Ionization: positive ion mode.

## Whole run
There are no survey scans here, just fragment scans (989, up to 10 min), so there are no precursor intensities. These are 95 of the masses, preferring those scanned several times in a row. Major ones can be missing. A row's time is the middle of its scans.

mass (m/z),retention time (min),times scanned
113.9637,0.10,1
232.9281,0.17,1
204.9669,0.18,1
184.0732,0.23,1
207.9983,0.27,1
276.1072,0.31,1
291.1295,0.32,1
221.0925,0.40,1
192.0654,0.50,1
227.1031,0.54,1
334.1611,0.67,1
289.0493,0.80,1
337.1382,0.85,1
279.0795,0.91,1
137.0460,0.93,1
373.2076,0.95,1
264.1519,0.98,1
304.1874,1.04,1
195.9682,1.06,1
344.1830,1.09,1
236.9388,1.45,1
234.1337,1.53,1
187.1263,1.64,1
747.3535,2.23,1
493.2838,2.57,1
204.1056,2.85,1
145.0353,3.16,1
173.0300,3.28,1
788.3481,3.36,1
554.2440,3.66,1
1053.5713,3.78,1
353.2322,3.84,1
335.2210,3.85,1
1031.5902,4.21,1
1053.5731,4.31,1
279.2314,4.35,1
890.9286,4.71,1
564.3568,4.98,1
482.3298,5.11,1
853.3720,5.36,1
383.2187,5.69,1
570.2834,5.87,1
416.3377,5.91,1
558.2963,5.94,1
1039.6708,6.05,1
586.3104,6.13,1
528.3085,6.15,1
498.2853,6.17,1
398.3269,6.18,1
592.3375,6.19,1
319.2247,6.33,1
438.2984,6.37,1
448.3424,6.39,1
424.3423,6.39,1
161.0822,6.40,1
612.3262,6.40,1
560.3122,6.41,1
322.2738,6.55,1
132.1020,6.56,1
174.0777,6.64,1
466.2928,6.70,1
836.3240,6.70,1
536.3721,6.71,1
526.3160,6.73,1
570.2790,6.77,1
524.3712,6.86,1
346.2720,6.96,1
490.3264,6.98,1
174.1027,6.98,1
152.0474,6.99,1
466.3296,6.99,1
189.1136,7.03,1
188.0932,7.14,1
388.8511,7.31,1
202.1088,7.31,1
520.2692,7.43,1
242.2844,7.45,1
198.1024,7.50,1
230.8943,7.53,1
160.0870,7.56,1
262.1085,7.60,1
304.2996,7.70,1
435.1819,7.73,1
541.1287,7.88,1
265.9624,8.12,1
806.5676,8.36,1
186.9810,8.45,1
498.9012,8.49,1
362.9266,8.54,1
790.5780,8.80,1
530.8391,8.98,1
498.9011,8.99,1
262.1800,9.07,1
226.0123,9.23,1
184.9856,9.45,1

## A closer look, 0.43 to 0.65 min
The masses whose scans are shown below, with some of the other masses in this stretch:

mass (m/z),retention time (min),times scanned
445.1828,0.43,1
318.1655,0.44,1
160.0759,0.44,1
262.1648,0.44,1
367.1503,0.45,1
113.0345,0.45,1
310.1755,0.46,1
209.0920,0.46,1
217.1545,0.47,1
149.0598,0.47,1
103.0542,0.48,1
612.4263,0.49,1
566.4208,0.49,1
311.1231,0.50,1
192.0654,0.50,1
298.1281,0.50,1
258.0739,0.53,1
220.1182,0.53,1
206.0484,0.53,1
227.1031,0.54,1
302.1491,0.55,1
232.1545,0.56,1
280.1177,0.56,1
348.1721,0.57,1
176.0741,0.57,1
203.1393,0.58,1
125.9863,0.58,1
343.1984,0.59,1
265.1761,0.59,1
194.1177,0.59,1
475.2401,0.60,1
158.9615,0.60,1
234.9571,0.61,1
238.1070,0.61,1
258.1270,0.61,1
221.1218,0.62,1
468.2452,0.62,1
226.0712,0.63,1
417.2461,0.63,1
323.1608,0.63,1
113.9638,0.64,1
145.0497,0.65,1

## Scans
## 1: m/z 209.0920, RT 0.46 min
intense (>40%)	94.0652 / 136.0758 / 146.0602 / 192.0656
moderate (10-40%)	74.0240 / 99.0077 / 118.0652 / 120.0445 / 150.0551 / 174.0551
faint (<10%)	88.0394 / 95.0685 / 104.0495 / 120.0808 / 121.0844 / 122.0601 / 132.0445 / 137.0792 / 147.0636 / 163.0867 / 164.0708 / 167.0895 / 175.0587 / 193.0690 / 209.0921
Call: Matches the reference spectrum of Kynurenine. Formula C10H12N2O3, ion [M+H]+, structure Nc1ccccc1C(=O)CC(N)C(=O)O. Compound class: Organic oxygen compounds / Organooxygen compounds.

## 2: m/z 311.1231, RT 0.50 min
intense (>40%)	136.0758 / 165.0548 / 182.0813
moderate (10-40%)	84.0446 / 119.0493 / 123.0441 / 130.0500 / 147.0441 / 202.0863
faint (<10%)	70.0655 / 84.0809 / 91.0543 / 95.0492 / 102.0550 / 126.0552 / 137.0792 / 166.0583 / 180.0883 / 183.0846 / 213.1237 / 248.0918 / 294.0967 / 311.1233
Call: Neutral formula C14H18N2O6 ([M+H]+); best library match Glutamyltyrosine, SMILES NC(CCC(=O)NC(Cc1ccc(O)cc1)C(=O)O)C(=O)O. (Carboxylic acids and derivatives)

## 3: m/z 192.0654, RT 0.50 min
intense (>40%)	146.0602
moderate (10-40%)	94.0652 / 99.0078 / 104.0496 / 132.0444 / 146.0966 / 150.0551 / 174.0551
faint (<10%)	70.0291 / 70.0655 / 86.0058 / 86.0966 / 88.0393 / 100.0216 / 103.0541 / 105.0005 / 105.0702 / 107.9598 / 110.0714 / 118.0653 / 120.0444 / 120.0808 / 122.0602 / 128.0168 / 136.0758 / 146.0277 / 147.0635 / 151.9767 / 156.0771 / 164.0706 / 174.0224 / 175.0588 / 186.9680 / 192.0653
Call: Comes out with scan 1, and together they fit one molecule, C10H12N2O3, as [M+H]+ there and [M+H-NH3]+ here. The ion is then C10H10NO3+.

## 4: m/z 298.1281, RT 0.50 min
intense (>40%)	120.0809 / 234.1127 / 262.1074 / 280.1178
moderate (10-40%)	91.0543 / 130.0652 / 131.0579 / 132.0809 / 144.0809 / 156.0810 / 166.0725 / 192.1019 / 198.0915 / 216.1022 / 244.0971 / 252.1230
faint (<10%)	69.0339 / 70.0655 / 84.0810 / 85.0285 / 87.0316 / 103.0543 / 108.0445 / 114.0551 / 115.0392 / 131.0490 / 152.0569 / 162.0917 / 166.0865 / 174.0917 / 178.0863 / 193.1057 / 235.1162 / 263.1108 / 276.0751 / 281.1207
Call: Assigned product ions: 262.1074 C14H16NO4+, 234.1127 C13H16NO3+. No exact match. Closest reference: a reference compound, O=CC(NC(Cc1ccccc1)C(=O)O)C(O)C(O)C(O)CO ([M+H]+ 328.1391), shifted by -30.0106 (-CH2O). Formula C14H19NO6, [M+H]+. The link is tentative.

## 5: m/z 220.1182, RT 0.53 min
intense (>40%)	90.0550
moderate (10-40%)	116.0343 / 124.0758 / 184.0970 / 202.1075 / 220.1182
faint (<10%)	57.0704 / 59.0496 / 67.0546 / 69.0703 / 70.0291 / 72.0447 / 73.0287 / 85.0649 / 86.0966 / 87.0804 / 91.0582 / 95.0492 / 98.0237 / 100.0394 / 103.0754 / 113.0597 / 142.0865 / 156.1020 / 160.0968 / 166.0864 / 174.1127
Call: C9H17NO5, seen as [M+H]+. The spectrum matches pantothenic acid, CC(C)(CO)C(O)C(=O)NCCC(=O)O (MSI level 2). Class: Organic oxygen compounds / Organooxygen compounds.

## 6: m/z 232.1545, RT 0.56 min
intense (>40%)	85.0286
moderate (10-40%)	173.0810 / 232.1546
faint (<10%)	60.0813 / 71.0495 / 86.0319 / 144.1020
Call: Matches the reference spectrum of CAR 4:0: C11H22NO4, ion [M]+. Class: acylcarnitine.

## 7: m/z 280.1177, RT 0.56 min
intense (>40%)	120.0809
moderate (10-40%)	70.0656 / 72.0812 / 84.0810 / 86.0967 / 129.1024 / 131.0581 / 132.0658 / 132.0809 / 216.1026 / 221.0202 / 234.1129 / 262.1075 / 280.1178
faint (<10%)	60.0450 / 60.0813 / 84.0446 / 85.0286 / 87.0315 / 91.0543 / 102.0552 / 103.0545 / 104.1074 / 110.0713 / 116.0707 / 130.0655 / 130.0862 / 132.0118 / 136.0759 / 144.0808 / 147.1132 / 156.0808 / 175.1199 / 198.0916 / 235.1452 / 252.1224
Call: Elutes with scan 4, and the two masses fit one molecule, C14H19NO6, as [M+H]+ there and [M+H-H2O]+ here. So this ion is probably C14H18NO5+.

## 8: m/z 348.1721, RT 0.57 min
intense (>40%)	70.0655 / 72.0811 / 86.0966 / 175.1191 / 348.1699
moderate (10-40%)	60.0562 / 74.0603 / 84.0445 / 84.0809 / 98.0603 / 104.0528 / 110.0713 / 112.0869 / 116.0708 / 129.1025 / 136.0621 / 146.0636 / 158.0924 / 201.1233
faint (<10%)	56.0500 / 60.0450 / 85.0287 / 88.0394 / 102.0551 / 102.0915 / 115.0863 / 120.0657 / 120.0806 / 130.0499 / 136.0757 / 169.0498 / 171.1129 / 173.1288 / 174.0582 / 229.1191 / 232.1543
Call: Fragments: 175.1191 C6H15N4O2+, 86.0966 C5H12N+, 70.0655 C4H8N+. Best ion formula, uncertain: C13H26N5O4S+. (p = 0.68)

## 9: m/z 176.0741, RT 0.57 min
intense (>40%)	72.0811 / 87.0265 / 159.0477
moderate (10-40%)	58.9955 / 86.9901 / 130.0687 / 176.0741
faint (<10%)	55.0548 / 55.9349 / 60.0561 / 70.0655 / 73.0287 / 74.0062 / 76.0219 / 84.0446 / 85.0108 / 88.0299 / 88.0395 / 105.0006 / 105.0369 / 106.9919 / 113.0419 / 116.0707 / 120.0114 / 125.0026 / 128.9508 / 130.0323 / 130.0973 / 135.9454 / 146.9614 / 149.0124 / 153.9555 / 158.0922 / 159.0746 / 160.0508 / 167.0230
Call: Likely formula C7H13NO2S ([M+H]+, ion C7H14NO2S+). (p = 0.97). Likely class: Carboxylic acids and derivatives.
Candidates for C7H13NO2S [M+H]+, with the chance of each:
2-propyl-1,3-thiazolidine-4-carboxylic acid, CCCC1NC(C(=O)O)CS1 (0.42)
2-propan-2-yl-1,3-thiazolidine-4-carboxylic acid, CC(C)C1NC(C(=O)O)CS1 (0.15)
none of these (0.43)

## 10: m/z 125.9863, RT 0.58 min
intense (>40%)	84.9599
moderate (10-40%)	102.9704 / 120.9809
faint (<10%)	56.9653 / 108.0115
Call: Probably not a sample metabolite as such: calcium adduct ion, CaC3H4NO2+. (p = 0.65)

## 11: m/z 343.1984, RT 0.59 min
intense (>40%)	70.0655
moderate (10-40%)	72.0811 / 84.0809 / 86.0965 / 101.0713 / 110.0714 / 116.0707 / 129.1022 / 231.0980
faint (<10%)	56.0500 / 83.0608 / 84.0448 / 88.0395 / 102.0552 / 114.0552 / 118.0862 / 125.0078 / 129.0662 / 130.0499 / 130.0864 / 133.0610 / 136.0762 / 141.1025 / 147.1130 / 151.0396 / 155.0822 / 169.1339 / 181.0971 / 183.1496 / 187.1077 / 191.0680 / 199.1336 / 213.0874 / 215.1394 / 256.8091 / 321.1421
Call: Likely formula C15H26N4O5 ([M+H]+, ion C15H27N4O5+). (p = 0.94).
Candidates for C15H26N4O5 [M+H]+, with the chance of each:
Leu-Asn-Pro, CC(C)CC(N)C(=O)NC(CC(N)=O)C(=O)N1CCCC1C(=O)O (0.05)
Gln-Val-Pro, CC(C)C(NC(=O)C(N)CCC(N)=O)C(=O)N1CCCC1C(=O)O (0.04)
Asn-Ile-Pro, CCC(C)C(NC(=O)C(N)CC(N)=O)C(=O)N1CCCC1C(=O)O (0.04)
none of these (0.87)

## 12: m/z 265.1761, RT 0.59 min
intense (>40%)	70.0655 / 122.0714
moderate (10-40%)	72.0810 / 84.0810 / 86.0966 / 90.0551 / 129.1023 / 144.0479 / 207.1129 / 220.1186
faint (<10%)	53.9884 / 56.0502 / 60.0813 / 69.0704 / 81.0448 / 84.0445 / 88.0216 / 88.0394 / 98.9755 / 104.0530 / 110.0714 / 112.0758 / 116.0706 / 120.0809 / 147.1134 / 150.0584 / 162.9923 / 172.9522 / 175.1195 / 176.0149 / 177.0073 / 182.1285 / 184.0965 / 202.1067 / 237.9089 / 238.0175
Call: Losses from the precursor: C2H7N to 220.1186. Likely formula C11H21NO5 ([M+NH4]+, ion C11H25N2O5+). A better scan would help confirm this. (p = 0.89)

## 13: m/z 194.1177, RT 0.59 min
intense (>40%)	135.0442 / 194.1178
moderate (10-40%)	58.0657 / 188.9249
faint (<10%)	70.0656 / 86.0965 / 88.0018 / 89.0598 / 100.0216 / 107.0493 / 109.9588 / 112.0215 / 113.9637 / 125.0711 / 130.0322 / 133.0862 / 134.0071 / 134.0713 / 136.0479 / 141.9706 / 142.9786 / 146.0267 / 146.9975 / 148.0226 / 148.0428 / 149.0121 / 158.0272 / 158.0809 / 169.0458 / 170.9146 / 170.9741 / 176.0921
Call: Losses from the precursor: C3H9N to 135.0442. Tentatively (4-carboxyphenyl)methyl-trimethylazanium, C[N+](C)(C)Cc1ccc(C(=O)O)cc1 (C11H16NO2, [M]+). (p = 0.64).
Candidates for C11H16NO2 [M]+, with the chance of each:
(4-carboxyphenyl)methyl-trimethylazanium, C[N+](C)(C)Cc1ccc(C(=O)O)cc1 (0.64)
(3-carboxyphenyl)methyl-trimethylazanium, C[N+](C)(C)Cc1cccc(C(=O)O)c1 (0.03)
none of these (0.33)

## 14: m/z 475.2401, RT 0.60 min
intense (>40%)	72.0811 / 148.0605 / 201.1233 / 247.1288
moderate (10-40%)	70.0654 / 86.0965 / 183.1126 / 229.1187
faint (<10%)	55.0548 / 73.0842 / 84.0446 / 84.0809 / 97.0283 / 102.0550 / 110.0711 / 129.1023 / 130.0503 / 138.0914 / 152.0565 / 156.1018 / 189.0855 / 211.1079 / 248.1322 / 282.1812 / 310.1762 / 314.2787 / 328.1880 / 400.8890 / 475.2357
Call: Assigned ions: 201.1233 C9H17N2O3+, 72.0811 C4H10N+. Likely formula C20H34N4O9 ([M+H]+, ion C20H35N4O9+). (p = 1.00). Likely class: Polypeptides.
Candidates for C20H34N4O9 [M+H]+, with the chance of each:
CC(C)C(NC(=O)C(N)CCC(=O)O)C(=O)NC(C(=O)NC(CCC(=O)O)C(=O)O)C(C)C (in silico) (0.20)
none of these (0.80)

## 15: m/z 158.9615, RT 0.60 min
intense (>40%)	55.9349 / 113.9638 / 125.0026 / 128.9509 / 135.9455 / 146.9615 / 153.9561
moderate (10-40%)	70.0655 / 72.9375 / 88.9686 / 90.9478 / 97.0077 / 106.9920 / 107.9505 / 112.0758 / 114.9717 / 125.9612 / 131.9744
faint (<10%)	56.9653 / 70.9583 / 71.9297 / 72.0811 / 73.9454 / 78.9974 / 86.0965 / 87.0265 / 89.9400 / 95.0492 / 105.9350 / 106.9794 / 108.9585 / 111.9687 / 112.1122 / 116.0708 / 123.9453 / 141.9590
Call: Likely salt cluster ion. (p = 0.80)

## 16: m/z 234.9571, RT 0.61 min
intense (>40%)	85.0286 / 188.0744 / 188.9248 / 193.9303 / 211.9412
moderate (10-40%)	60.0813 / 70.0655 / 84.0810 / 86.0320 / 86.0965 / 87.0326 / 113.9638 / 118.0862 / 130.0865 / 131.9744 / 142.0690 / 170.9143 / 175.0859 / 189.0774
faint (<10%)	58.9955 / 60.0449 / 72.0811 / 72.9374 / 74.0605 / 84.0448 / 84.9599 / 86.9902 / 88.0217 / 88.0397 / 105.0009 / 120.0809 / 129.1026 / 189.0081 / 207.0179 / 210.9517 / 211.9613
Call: Likely inorganic or metal-containing ion. A better scan would help confirm this. (p = 0.78)

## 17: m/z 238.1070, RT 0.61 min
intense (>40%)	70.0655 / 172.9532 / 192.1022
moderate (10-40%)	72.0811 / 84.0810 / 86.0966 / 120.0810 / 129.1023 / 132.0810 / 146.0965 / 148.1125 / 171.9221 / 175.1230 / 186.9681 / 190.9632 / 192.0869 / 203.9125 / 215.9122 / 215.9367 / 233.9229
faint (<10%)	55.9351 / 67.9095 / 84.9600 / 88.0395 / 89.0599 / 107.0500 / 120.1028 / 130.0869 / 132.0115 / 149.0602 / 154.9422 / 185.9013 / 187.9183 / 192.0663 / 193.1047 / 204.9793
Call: Ion formula C12H16NO4+; adduct and structure open. (p = 0.96)

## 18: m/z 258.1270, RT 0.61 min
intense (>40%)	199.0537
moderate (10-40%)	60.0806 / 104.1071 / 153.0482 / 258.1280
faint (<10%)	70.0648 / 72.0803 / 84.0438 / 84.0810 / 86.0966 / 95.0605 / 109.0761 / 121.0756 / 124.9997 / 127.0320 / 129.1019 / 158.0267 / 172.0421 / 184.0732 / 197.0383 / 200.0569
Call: Losses from the precursor: C3H9N to 199.0537. Tentative formulas, best first: C11H20N3O2S+, score 0.60; C19H16N+, score 0.34. The first would be C11H19N3O2S as [M+H]+. If C11H20N3O2S+: fragment formulas: 199.0537 C8H11N2O2S+, 104.1071 C5H14NO+, 60.0806 C3H10N+. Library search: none.

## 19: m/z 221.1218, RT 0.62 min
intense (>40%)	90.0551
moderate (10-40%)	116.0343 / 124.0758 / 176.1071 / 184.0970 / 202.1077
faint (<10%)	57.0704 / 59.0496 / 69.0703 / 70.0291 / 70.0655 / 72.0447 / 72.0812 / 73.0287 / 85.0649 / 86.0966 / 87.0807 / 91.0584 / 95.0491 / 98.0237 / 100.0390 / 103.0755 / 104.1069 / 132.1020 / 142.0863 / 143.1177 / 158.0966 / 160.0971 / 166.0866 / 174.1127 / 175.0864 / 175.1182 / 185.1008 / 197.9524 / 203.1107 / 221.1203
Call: [M+H]+ of C9H17NO5, probably pantothenic acid, CC(C)(CO)C(O)C(=O)NCCC(=O)O. The selected precursor is its M+1 isotope peak. (p = 0.79)

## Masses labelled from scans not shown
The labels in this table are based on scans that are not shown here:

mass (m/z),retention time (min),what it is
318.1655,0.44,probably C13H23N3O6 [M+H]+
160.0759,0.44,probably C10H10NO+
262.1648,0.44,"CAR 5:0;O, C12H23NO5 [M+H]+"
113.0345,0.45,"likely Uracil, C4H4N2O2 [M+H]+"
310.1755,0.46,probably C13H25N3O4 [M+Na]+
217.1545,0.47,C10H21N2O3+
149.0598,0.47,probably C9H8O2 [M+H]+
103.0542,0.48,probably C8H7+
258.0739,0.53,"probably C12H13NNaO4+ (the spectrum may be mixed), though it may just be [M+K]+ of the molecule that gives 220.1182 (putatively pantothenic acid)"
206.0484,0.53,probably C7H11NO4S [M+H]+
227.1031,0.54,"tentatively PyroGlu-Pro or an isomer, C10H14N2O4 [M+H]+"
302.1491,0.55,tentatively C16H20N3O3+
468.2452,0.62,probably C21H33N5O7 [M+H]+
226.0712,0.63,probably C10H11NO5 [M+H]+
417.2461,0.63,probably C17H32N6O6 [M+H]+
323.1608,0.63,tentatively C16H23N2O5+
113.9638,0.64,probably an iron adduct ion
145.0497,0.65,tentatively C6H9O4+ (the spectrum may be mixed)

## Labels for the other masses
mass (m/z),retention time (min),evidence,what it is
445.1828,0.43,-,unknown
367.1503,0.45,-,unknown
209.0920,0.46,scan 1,"putatively Kynurenine, C10H12N2O3 [M+H]+"
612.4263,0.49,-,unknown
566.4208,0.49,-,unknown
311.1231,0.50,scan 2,"putatively Glutamyltyrosine, C14H18N2O6 [M+H]+"
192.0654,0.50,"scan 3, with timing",probably [M+H-NH3]+ of the molecule that gives 209.0920 (putatively Kynurenine)
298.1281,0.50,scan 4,probably C14H19NO6 [M+H]+
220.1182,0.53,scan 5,"putatively pantothenic acid, C9H17NO5 [M+H]+"
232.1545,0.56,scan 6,"putatively CAR 4:0, C11H22NO4 [M]+"
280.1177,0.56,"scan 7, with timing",probably [M+H-H2O]+ of the molecule that gives 298.1281 (C14H19NO6)
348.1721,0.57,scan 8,tentatively C13H26N5O4S+
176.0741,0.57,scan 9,probably C7H13NO2S [M+H]+
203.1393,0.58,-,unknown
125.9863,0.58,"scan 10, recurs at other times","probably a calcium adduct ion (perhaps background, or a peak's tail)"
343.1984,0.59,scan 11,probably C15H26N4O5 [M+H]+
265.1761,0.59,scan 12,probably C11H21NO5 [M+NH4]+
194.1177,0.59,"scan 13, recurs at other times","tentatively (4-carboxyphenyl)methyl-trimethylazanium, C11H16NO2 [M]+, usually a lab contaminant (perhaps background, or a peak's tail)"
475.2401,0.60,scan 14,probably C20H34N4O9 [M+H]+
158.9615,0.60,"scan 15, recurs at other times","probably a salt cluster ion (perhaps background, or a peak's tail)"
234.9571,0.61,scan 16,probably an inorganic or metal-containing ion
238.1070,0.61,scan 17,C12H16NO4+
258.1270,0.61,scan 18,unknown
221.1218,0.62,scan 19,perhaps an isotope peak of C9H18NO5+

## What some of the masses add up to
- At 0.46 min, 2 masses probably come from one molecule, putatively Kynurenine (C10H12N2O3): 209.0920 [M+H]+ and 192.0654 [M+H-NH3]+.
- At 0.50 min, 2 masses probably come from one molecule, C14H19NO6: 298.1281 [M+H]+ and 280.1177 [M+H-H2O]+.